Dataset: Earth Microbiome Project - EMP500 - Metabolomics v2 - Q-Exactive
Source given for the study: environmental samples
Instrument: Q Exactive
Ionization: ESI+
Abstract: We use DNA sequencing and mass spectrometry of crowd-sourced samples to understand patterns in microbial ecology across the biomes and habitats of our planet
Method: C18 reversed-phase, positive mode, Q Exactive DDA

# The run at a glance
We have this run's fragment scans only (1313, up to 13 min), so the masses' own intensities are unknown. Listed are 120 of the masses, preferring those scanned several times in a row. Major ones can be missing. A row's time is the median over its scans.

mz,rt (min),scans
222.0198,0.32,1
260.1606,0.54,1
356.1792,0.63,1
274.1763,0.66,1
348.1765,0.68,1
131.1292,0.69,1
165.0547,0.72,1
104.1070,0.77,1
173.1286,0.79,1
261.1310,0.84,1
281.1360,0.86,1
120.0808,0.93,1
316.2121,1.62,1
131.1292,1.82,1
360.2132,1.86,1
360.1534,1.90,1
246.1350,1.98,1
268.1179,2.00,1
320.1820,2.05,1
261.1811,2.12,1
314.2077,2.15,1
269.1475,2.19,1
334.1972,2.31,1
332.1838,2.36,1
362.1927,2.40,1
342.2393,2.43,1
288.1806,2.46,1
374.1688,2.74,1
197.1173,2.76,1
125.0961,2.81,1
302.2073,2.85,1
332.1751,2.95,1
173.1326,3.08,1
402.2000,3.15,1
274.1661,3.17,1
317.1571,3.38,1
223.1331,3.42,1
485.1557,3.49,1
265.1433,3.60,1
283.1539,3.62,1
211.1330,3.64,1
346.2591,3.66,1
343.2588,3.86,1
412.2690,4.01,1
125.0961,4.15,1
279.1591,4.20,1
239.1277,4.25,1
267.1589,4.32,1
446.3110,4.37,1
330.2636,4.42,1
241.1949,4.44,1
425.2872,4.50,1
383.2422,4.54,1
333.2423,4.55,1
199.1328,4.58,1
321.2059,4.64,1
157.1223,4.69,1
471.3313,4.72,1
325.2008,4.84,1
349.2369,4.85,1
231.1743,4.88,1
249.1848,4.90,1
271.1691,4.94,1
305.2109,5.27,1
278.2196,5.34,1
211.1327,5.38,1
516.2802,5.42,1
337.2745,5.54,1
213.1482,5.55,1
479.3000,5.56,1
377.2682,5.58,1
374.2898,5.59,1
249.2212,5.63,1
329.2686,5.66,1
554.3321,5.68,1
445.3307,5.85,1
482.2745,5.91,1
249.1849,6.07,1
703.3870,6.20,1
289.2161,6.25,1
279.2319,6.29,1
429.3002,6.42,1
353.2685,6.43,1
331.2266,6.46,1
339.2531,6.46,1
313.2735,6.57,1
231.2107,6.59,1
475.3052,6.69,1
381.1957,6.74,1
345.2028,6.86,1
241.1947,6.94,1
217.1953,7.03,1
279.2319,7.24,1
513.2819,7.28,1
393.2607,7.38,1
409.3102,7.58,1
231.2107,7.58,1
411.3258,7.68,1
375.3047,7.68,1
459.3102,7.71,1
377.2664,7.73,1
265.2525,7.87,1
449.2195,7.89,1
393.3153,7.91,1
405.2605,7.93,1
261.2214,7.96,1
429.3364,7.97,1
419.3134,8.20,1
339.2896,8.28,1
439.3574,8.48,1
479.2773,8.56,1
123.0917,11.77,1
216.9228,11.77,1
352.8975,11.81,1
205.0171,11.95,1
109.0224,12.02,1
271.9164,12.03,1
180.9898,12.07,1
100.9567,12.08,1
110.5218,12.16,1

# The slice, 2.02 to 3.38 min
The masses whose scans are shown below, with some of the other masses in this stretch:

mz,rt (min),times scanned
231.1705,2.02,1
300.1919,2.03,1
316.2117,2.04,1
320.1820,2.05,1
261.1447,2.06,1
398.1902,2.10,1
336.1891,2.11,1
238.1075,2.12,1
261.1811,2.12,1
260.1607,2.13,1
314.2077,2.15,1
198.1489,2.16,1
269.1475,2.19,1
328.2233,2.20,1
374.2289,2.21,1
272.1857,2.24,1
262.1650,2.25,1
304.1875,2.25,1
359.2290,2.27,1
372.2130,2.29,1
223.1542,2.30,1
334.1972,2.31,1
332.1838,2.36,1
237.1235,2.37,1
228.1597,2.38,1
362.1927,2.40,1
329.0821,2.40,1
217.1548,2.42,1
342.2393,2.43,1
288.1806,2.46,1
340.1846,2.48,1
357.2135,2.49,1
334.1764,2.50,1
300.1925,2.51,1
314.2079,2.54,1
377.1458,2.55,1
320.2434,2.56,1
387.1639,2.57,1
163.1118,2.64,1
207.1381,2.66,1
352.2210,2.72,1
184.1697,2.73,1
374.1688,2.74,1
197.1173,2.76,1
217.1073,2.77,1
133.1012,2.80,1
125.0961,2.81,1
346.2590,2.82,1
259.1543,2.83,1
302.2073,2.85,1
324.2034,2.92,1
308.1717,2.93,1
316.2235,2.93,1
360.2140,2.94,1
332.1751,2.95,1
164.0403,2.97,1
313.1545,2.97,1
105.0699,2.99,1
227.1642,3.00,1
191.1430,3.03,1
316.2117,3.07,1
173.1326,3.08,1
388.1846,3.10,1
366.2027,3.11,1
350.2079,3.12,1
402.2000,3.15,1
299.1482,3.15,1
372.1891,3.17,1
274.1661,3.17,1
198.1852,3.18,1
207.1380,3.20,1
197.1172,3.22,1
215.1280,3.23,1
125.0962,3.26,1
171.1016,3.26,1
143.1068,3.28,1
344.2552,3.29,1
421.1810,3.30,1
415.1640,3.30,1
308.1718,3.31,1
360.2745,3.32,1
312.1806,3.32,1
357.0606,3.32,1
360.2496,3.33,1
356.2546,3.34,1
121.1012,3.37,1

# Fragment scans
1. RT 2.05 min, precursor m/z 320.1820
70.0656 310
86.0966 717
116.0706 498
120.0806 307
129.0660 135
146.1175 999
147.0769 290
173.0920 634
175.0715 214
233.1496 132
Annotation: Ion C13H26N3O6+, likely [M+H]+ of C13H25N3O6; structure open. Class: Polypeptides.
Assigned peaks: 233.1496: C10H21N2O4+ | 175.0715: C6H11N2O4+ | 173.0920: C7H13N2O3+ | 147.0769: C5H11N2O3+ | 146.1175: C7H16NO2+ | 129.0660: C5H9N2O2+ | 120.0806: C8H10N+ | 116.0706: C5H10NO2+ | 86.0966: C5H12N+ | 70.0656: C4H8N+
Candidates for C13H25N3O6 [M+H]+, with the chance of each: COC(=O)C(CC(C)C)NC(=O)C(CO)NC(=O)C(N)CO (in silico) (0.19) | CCC(C)C(NC(=O)C(CO)NC(=O)C(N)CO)C(=O)OC (in silico) (0.03) | not listed (0.78)

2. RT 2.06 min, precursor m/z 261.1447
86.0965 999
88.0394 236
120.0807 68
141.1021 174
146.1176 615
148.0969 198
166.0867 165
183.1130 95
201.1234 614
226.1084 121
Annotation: Level 3: related to the [M+H]+ ion of aspartylleucine, CC(C)CC(NC(=O)C(N)CC(=O)O)C(=O)O, with +CH2 (+14.0157 Da). Formula C11H20N2O5, [M+H]+. Probably one more CH2 (methylated form or homolog); the site is not known. The scaffold is a hypothesis.
Assigned peaks: 201.1234: C9H17N2O3+ | 183.1130: C9H15N2O2+ | 166.0867: C9H12NO2+ | 146.1176: C7H16NO2+ | 141.1021: C7H13N2O+ | 120.0807: C8H10N+ | 88.0394: C3H6NO2+ | 86.0965: C5H12N+

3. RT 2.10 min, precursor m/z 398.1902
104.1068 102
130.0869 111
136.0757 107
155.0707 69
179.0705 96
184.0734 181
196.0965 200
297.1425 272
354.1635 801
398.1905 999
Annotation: By mass alone: 155.0707 C8H11O3+, 136.0757 C8H10NO+, 104.1068 C5H14NO+.

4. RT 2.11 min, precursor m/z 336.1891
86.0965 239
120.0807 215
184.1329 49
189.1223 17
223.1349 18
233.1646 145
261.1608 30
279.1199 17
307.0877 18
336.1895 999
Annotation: Ion C15H27N3NaO4+, likely [M+Na]+ of C15H27N3O4; structure open. This ion alone may not settle the call.
Assigned peaks: 336.1895: C15H27N3NaO4+ (precursor) | 233.1646: C14H21N2O+ | 184.1329: C10H18NO2+ | 120.0807: C8H10N+ | 86.0965: C5H12N+

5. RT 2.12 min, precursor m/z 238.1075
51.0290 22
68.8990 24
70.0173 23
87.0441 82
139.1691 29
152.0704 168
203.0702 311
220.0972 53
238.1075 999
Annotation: Ion formula C12H16NO4+; adduct and structure open.
Assigned peaks: 238.1075: C12H16NO4+ (precursor) | 220.0972: C12H14NO3+ | 203.0702: C12H11O3+ | 152.0704: C8H10NO2+ | 87.0441: C4H7O2+

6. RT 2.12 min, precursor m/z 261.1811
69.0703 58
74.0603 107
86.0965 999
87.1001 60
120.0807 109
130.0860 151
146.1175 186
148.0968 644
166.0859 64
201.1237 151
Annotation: Ion C12H25N2O4+, likely [M+H]+ of C12H24N2O4; structure open.
Assigned peaks: 201.1237: C9H17N2O3+ | 166.0859: C9H12NO2+ | 148.0968: C6H14NO3+ | 146.1175: C7H16NO2+ | 130.0860: C6H12NO2+ | 120.0807: C8H10N+ | 86.0965: C5H12N+ | 74.0603: C3H8NO+ | 69.0703: C5H9+
Candidates for C12H24N2O4 [M+H]+, with the chance of each: CCOC(=O)C(NC(=O)C(N)C(C)CC)C(C)O (in silico) (0.20) | not listed (0.80)

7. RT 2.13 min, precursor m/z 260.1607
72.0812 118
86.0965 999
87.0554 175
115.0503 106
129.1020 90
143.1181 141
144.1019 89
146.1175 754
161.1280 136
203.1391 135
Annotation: Ion C11H22N3O4+, likely [M+H]+ of C11H21N3O4; structure open. Class: Carboxylic acids and derivatives.
Assigned peaks: 203.1391: C9H19N2O3+ | 161.1280: C7H17N2O2+ | 146.1175: C7H16NO2+ | 144.1019: C7H14NO2+ | 143.1181: C7H15N2O+ | 129.1020: C6H13N2O+ | 115.0503: C4H7N2O2+ | 87.0554: C3H7N2O+ | 86.0965: C5H12N+ | 72.0812: C4H10N+

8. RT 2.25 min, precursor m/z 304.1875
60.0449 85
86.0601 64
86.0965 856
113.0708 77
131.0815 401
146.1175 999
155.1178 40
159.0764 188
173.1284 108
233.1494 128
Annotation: Ion C13H26N3O5+, likely [M+H]+ of C13H25N3O5; structure open. Class: Polypeptides.
Assigned peaks: 233.1494: C10H21N2O4+ | 173.1284: C8H17N2O2+ | 159.0764: C6H11N2O3+ | 146.1175: C7H16NO2+ | 131.0815: C5H11N2O2+ | 113.0708: C5H9N2O+ | 86.0965: C5H12N+ | 86.0601: C4H8NO+ | 60.0449: C2H6NO+

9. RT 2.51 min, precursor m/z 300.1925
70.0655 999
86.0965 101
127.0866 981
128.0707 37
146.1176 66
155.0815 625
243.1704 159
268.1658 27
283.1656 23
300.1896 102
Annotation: Ion C14H26N3O4+, likely [M+H]+ of C14H25N3O4; structure open. Class: Polypeptides.
Assigned peaks: 300.1896: C14H26N3O4+ (precursor) | 243.1704: C12H23N2O3+ | 155.0815: C7H11N2O2+ | 146.1176: C7H16NO2+ | 127.0866: C6H11N2O+ | 86.0965: C5H12N+ | 70.0655: C4H8N+

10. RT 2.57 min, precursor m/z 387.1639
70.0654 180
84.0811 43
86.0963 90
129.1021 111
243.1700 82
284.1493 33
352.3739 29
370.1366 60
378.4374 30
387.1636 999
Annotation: Losses from the precursor: NH3 to 370.1366. Ranked ion formulas (unconfirmed): C17H24N4NaO5+, score 0.55; C12H28N4O8P+, score 0.24; C14H28KN4O6+, score 0.08. If right, neutral C17H24N4O5, [M+Na]+. Under C17H24N4NaO5+: peaks explained: 370.1366 C17H21N3NaO5+, 284.1493 C14H22NO5+, 129.1021 C6H13N2O+, 86.0963 C5H12N+, 84.0811 C5H10N+, 70.0654 C4H8N+.

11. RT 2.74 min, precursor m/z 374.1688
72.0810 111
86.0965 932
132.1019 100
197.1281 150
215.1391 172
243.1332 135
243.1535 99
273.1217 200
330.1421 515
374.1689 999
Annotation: Ion C17H25N3NaO5+, likely [M+Na]+ of C17H25N3O5; structure open. A better scan would help confirm this.
Assigned peaks: 374.1689: C17H25N3NaO5+ (precursor) | 330.1421: C15H21N3NaO4+ | 273.1217: C13H18N2NaO3+ | 243.1332: C11H19N2O4+ | 215.1391: C10H19N2O3+ | 197.1281: C10H17N2O2+ | 132.1019: C6H14NO2+ | 86.0965: C5H12N+ | 72.0810: C4H10N+

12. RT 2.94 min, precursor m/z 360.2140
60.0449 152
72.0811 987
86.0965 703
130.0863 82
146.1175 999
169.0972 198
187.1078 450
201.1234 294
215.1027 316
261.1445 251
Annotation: Ion C16H30N3O6+, likely [M+H]+ of C16H29N3O6; structure open.
Assigned peaks: 261.1445: C11H21N2O5+ | 215.1027: C9H15N2O4+ | 201.1234: C9H17N2O3+ | 187.1078: C8H15N2O3+ | 169.0972: C8H13N2O2+ | 146.1175: C7H16NO2+ | 130.0863: C6H12NO2+ | 86.0965: C5H12N+ | 72.0811: C4H10N+ | 60.0449: C2H6NO+

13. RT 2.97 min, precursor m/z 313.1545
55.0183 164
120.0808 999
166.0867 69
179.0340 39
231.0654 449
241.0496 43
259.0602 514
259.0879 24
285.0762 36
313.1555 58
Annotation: Phe-Phe, NC(Cc1ccccc1)C(=O)NC(Cc1ccccc1)C(=O)O or a close isomer (C18H20N2O3, [M+H]+).
Assigned peaks: 313.1555: C18H21N2O3+ (precursor) | 166.0867: C9H12NO2+ | 120.0808: C8H10N+ | 55.0183: C3H3O+

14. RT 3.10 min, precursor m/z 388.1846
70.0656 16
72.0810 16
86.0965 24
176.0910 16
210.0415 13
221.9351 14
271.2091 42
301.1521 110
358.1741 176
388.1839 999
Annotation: Ion C18H27N3NaO5+, likely [M+Na]+ of C18H27N3O5; structure open.
Assigned peaks: 388.1839: C18H27N3NaO5+ (precursor) | 358.1741: C17H25N3NaO4+ | 301.1521: C15H22N2NaO3+ | 176.0910: C7H14NO4+ | 86.0965: C5H12N+ | 72.0810: C4H10N+ | 70.0656: C4H8N+

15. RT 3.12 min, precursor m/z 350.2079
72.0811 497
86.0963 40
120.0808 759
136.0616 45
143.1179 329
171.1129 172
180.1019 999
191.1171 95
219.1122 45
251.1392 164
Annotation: Ion C18H28N3O4+, likely [M+H]+ of C18H27N3O4; structure open. Class: Polypeptides.
Assigned peaks: 251.1392: C13H19N2O3+ | 219.1122: C12H15N2O2+ | 191.1171: C11H15N2O+ | 180.1019: C10H14NO2+ | 171.1129: C8H15N2O2+ | 143.1179: C7H15N2O+ | 120.0808: C8H10N+ | 72.0811: C4H10N+

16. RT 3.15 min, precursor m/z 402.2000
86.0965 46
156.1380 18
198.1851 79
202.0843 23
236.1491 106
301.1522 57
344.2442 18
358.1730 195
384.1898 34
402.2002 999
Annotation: Ion C19H29N3NaO5+, likely [M+Na]+ of C19H29N3O5; structure open.
Assigned peaks: 402.2002: C19H29N3NaO5+ (precursor) | 384.1898: C19H27N3NaO4+ | 358.1730: C17H25N3NaO4+ | 301.1522: C15H22N2NaO3+ | 236.1491: C10H22NO5+ | 202.0843: C10H13NNaO2+ | 198.1851: C12H24NO+ | 156.1380: C9H18NO+ | 86.0965: C5H12N+
Candidates for C19H29N3O5 [M+Na]+, with the chance of each: COC(=O)C(Cc1ccccc1)NC(=O)C(NC(=O)C(N)C(C)O)C(C)C (in silico) (0.17) | not listed (0.83)

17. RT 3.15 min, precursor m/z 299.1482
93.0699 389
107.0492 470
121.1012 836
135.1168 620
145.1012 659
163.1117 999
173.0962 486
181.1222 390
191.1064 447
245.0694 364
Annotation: Ion formula C15H23O6+; adduct and structure open.
Assigned peaks: 191.1064: C12H15O2+ | 181.1222: C11H17O2+ | 173.0962: C12H13O+ | 163.1117: C11H15O+ | 145.1012: C11H13+ | 107.0492: C7H7O+ | 93.0699: C7H9+

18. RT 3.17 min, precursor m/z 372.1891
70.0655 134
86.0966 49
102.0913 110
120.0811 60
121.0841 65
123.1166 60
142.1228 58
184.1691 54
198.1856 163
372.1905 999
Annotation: Appears at about the same time as scan 15, and together they fit one molecule, C18H27N3O4, as [M+H]+ there and [M+Na]+ here. The ion is then C18H27N3NaO4+.
Assigned peaks: 372.1905: C18H27N3NaO4+ (precursor) | 198.1856: C12H24NO+ | 184.1691: C11H22NO+ | 142.1228: C8H16NO+ | 123.1166: C9H15+ | 120.0811: C8H10N+ | 102.0913: C5H12NO+ | 86.0966: C5H12N+ | 70.0655: C4H8N+

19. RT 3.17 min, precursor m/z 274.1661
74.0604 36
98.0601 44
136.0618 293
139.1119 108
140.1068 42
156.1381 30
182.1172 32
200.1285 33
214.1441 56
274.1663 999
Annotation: Ion C14H20N5O+, likely [M+H]+ of C14H19N5O; structure open. A better scan would help confirm this.
Assigned peaks: 274.1663: C14H20N5O+ (precursor) | 140.1068: C8H14NO+ | 139.1119: C9H15O+ | 136.0618: C5H6N5+ | 98.0601: C5H8NO+ | 74.0604: C3H8NO+

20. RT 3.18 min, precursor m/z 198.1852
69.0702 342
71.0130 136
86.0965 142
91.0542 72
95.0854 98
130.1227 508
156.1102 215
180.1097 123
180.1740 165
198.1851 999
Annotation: Ion C12H24NO+, likely [M+H]+ of C12H23NO; structure open.
Assigned peaks: 198.1851: C12H24NO+ (precursor) | 180.1740: C12H22N+ | 130.1227: C7H16NO+ | 95.0854: C7H11+ | 91.0542: C7H7+ | 86.0965: C5H12N+ | 69.0702: C5H9+

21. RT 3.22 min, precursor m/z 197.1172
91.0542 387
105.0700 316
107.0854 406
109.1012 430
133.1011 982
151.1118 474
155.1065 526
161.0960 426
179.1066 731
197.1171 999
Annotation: Tentatively Loliolide, CC1(C)CC(O)CC2(C)OC(=O)C=C12 (C11H16O3, [M+H]+).
Assigned peaks: 197.1171: C11H17O3+ (precursor) | 179.1066: C11H15O2+ | 161.0960: C11H13O+ | 155.1065: C9H15O2+ | 151.1118: C10H15O+ | 109.1012: C8H13+ | 107.0854: C8H11+ | 105.0700: C8H9+ | 91.0542: C7H7+
Candidates for C11H16O3 [M+H]+, with the chance of each: Loliolide, CC1(C)CC(O)CC2(C)OC(=O)C=C12 (0.52) | 2-acetyl-4,4,6-trimethylcyclohexane-1,3-dione, CC(=O)C1C(=O)C(C)CC(C)(C)C1=O (0.03) | not listed (0.45)

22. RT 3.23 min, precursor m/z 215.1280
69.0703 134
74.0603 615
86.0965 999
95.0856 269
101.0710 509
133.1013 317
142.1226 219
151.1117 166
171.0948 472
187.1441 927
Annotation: Losses from the precursor: CH2O2 + H2O to 151.1117, C6H10O4 to 69.0703. By mass alone: 151.1117 C10H15O+, 142.1226 C8H16NO+, 95.0856 C7H11+, 86.0965 C5H12N+, 69.0703 C5H9+.

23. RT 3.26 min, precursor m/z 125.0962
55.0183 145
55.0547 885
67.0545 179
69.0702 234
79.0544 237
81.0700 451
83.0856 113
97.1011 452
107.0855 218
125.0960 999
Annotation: Ion C8H13O+, likely [M+H]+ of C8H12O; structure open.
Assigned peaks: 125.0960: C8H13O+ (precursor) | 107.0855: C8H11+ | 97.1011: C7H13+ | 83.0856: C6H11+ | 81.0700: C6H9+ | 79.0544: C6H7+ | 69.0702: C5H9+ | 67.0545: C5H7+ | 55.0547: C4H7+ | 55.0183: C3H3O+

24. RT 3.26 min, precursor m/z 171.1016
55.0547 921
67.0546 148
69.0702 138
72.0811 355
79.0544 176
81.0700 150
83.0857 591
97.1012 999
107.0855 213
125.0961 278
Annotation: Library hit: Azelaic acid; C9H16O4; [M+H-H2O]+; O=C(O)CCCCCCCC(=O)O. In shorthand, FA 9:1;O2.
Assigned peaks: 125.0961: C8H13O+ | 107.0855: C8H11+ | 97.1012: C7H13+ | 83.0857: C6H11+ | 81.0700: C6H9+ | 79.0544: C6H7+ | 69.0702: C5H9+ | 67.0546: C5H7+ | 55.0547: C4H7+

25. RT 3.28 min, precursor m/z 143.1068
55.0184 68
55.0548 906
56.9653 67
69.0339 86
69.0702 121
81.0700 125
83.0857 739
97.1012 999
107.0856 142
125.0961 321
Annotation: Tentatively gamma-Octanolactone, CCCCC1CCC(=O)O1 or a related isomer (C8H14O2, [M+H]+).
Assigned peaks: 125.0961: C8H13O+ | 107.0856: C8H11+ | 97.1012: C7H13+ | 83.0857: C6H11+ | 81.0700: C6H9+ | 69.0702: C5H9+ | 69.0339: C4H5O+ | 55.0548: C4H7+ | 55.0184: C3H3O+
Candidates for C8H14O2 [M+H]+, with the chance of each: gamma-Octanolactone, CCCCC1CCC(=O)O1 (0.25) | CCCC1CCCC(=O)O1 (0.17) | not listed (0.58)

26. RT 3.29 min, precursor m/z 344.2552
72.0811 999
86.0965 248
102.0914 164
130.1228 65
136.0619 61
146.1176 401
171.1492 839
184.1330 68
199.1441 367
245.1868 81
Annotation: Ion C17H34N3O4+, likely [M+H]+ of C17H33N3O4; structure open.
Assigned peaks: 245.1868: C12H25N2O3+ | 199.1441: C10H19N2O2+ | 184.1330: C10H18NO2+ | 171.1492: C9H19N2O+ | 146.1176: C7H16NO2+ | 130.1228: C7H16NO+ | 102.0914: C5H12NO+ | 86.0965: C5H12N+ | 72.0811: C4H10N+
Candidates for C17H33N3O4 [M+H]+, with the chance of each: CCC(C)C(NC(=O)C(NC(=O)C(N)C(C)C)C(C)C)C(=O)OC (in silico) (0.10) | not listed (0.90)

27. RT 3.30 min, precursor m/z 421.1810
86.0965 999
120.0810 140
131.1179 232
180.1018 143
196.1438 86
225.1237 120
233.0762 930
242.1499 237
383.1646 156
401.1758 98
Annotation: By mass alone: 131.1179 C6H15N2O+, 120.0810 C8H10N+, 86.0965 C5H12N+.

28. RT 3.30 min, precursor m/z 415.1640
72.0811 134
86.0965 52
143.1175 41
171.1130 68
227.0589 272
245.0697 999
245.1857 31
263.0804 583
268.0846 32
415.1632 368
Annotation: By mass alone: 171.1130 C8H15N2O2+, 86.0965 C5H12N+, 72.0811 C4H10N+. Ranked ion formulas (unconfirmed): C17H27N4O6S+, score 0.08.

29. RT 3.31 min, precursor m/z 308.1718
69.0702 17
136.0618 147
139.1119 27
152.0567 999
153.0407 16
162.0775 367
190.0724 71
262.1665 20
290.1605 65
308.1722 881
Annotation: Ion C14H22N5O3+, likely [M+H]+ of C14H21N5O3; structure open. Class: Imidazopyrimidines.
Assigned peaks: 308.1722: C14H22N5O3+ (precursor) | 290.1605: C14H20N5O2+ | 190.0724: C8H8N5O+ | 162.0775: C7H8N5+ | 152.0567: C5H6N5O+ | 136.0618: C5H6N5+
Candidates for C14H21N5O3 [M+H]+, with the chance of each: 1,N2-Trans-4-hydroxy-2-nonenal-guanine, CCCCCC(O)C1CC(O)n2c(nc3nc[nH]c3c2=O)N1 (0.17) | O=C(CCCCCCCCO)Nc1nc2[nH]cnc2c(=O)[nH]1 (in silico) (0.05) | not listed (0.78)

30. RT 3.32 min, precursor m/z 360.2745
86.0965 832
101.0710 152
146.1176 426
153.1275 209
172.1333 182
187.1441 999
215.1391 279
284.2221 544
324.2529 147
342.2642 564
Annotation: Ion formula probably C19H38NO5+. This spectrum alone may not be enough to confirm it.
Assigned peaks: 342.2642: C19H36NO4+ | 324.2529: C19H34NO3+ | 284.2221: C16H30NO3+ | 172.1333: C9H18NO2+ | 153.1275: C10H17O+

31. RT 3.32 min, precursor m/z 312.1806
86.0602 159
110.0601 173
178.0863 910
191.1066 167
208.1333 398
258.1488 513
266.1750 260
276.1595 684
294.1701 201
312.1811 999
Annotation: Ion formula C16H26NO5+; adduct and structure open.
Assigned peaks: 312.1811: C16H26NO5+ (precursor) | 294.1701: C16H24NO4+ | 276.1595: C16H22NO3+ | 266.1750: C15H24NO3+ | 258.1488: C16H20NO2+ | 208.1333: C12H18NO2+ | 191.1066: C12H15O2+ | 178.0863: C10H12NO2+ | 110.0601: C6H8NO+ | 86.0602: C4H8NO+

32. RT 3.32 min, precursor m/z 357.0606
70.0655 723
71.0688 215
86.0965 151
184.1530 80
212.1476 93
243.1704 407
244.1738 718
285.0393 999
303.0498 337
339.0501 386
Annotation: Losses from the precursor: H2O to 339.0501. By mass alone: 86.0965 C5H12N+, 70.0655 C4H8N+.

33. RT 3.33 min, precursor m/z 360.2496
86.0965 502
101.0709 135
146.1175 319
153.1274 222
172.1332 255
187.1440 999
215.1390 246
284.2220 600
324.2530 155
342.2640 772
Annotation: Ion C17H34N3O5+, likely [M+H]+ of C17H33N3O5; structure open. Class: Polypeptides.
Assigned peaks: 284.2220: C16H30NO3+ | 215.1390: C10H19N2O3+ | 187.1440: C9H19N2O2+ | 172.1332: C9H18NO2+ | 153.1274: C10H17O+ | 146.1175: C7H16NO2+ | 101.0709: C4H9N2O+ | 86.0965: C5H12N+

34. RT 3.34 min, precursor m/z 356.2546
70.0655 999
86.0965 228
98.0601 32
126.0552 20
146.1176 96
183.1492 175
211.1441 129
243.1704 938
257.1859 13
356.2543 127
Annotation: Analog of diprotin A (CCC(C)C(N)C(=O)N1CCCC1C(=O)NC(C(=O)O)C(C)CC); mass difference +14.0157, +CH2. Ion C18H34N3O4+, neutral C18H33N3O4. Suggests one more CH2 (methylated form or homolog).
Assigned peaks: 356.2543: C18H34N3O4+ (precursor) | 243.1704: C12H23N2O3+ | 211.1441: C11H19N2O2+ | 183.1492: C10H19N2O+ | 146.1176: C7H16NO2+ | 126.0552: C6H8NO2+ | 98.0601: C5H8NO+ | 86.0965: C5H12N+ | 70.0655: C4H8N+

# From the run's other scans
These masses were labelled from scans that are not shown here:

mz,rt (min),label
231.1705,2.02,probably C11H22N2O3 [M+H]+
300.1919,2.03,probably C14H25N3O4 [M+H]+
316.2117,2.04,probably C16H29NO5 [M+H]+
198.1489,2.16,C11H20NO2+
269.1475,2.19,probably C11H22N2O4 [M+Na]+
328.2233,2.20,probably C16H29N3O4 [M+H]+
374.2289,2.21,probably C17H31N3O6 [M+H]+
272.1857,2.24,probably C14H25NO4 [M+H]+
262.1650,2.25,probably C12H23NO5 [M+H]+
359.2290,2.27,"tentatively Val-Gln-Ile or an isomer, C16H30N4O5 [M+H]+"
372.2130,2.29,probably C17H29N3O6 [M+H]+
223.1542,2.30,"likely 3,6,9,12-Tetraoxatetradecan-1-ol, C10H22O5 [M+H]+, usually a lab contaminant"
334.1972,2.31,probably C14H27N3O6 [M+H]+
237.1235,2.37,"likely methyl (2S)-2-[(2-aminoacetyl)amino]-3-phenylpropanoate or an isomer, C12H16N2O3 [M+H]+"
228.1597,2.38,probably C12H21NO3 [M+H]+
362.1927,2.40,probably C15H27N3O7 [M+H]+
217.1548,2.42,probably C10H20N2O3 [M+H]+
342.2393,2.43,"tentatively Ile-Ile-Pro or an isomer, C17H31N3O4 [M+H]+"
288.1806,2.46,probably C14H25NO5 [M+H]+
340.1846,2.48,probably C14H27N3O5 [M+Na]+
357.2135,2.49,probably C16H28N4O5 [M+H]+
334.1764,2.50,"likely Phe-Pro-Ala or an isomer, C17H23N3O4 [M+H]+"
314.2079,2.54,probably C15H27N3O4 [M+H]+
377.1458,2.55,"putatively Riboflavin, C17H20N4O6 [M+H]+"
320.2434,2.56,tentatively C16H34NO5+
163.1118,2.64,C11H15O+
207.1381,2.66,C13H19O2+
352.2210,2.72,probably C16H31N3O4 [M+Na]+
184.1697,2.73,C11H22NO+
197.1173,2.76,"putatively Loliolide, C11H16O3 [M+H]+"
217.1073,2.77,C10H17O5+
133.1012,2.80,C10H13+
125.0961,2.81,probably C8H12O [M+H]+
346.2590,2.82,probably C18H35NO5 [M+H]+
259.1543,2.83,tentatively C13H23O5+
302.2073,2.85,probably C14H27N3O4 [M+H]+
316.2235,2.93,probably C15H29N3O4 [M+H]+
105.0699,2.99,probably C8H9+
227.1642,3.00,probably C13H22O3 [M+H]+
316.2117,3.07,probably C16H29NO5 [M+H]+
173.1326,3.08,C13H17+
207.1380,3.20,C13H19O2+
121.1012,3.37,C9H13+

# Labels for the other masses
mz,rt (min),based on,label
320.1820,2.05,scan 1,probably C13H25N3O6 [M+H]+
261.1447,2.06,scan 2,probably C11H20N2O5 [M+H]+
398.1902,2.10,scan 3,not assigned
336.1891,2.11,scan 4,probably C15H27N3O4 [M+Na]+
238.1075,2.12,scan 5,C12H16NO4+
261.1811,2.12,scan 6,probably C12H24N2O4 [M+H]+
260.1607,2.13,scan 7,probably C11H21N3O4 [M+H]+
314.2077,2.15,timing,probably [M+H]+ of the molecule that gives 336.1891 (C15H27N3O4)
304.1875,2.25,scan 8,probably C13H25N3O5 [M+H]+
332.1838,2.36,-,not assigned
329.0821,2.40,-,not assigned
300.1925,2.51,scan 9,probably C14H25N3O4 [M+H]+
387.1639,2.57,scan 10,not assigned
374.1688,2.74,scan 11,probably C17H25N3O5 [M+Na]+
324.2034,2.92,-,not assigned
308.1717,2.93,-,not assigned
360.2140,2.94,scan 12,probably C16H29N3O6 [M+H]+
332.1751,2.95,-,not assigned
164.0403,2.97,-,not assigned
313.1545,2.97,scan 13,"Phe-Phe or an isomer, C18H20N2O3 [M+H]+"
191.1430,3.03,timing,probably [M+H-2H2O]+ of the molecule that gives 227.1642 (C13H22O3)
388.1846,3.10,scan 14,probably C18H27N3O5 [M+Na]+
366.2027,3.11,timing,probably [M+H]+ of the molecule that gives 388.1846 (C18H27N3O5)
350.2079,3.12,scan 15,probably C18H27N3O4 [M+H]+
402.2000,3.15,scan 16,probably C19H29N3O5 [M+Na]+
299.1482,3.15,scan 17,C15H23O6+
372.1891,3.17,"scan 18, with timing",probably [M+Na]+ of the molecule that gives 350.2079 (C18H27N3O4)
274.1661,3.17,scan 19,probably C14H19N5O [M+H]+
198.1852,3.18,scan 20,probably C12H23NO [M+H]+
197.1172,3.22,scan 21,"tentatively Loliolide, C11H16O3 [M+H]+"
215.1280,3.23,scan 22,not assigned
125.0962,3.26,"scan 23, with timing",probably [M+H-H2O]+ of the molecule that gives 143.1068 (tentatively gamma-Octanolactone or an isomer)
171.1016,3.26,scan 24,"putatively Azelaic acid, C9H16O4 [M+H-H2O]+"
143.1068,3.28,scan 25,"tentatively gamma-Octanolactone or an isomer, C8H14O2 [M+H]+"
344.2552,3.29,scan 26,probably C17H33N3O4 [M+H]+
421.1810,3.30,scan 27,not assigned
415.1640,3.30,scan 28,not assigned
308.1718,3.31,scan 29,probably C14H21N5O3 [M+H]+
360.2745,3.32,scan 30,tentatively C19H38NO5+
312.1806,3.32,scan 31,C16H26NO5+
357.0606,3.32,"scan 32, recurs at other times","not assigned (perhaps background, or a peak's tail)"
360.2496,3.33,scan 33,probably C17H33N3O5 [M+H]+
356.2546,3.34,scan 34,C18H34N3O4+

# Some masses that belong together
- At 2.11 min, 2 masses probably come from one molecule, C15H27N3O4: 336.1891 [M+Na]+ and 314.2077 [M+H]+.
- At 3.00 min, 2 masses probably come from one molecule, C13H22O3: 227.1642 [M+H]+ and 191.1430 [M+H-2H2O]+.
- At 3.10 min, 2 masses probably come from one molecule, C18H27N3O5: 388.1846 [M+Na]+ and 366.2027 [M+H]+.
- At 3.12 min, 2 masses probably come from one molecule, C18H27N3O4: 350.2079 [M+H]+ and 372.1891 [M+Na]+.
- At 3.28 min, 2 masses probably come from one molecule, tentatively gamma-Octanolactone or an isomer (C8H14O2): 143.1068 [M+H]+ and 125.0962 [M+H-H2O]+.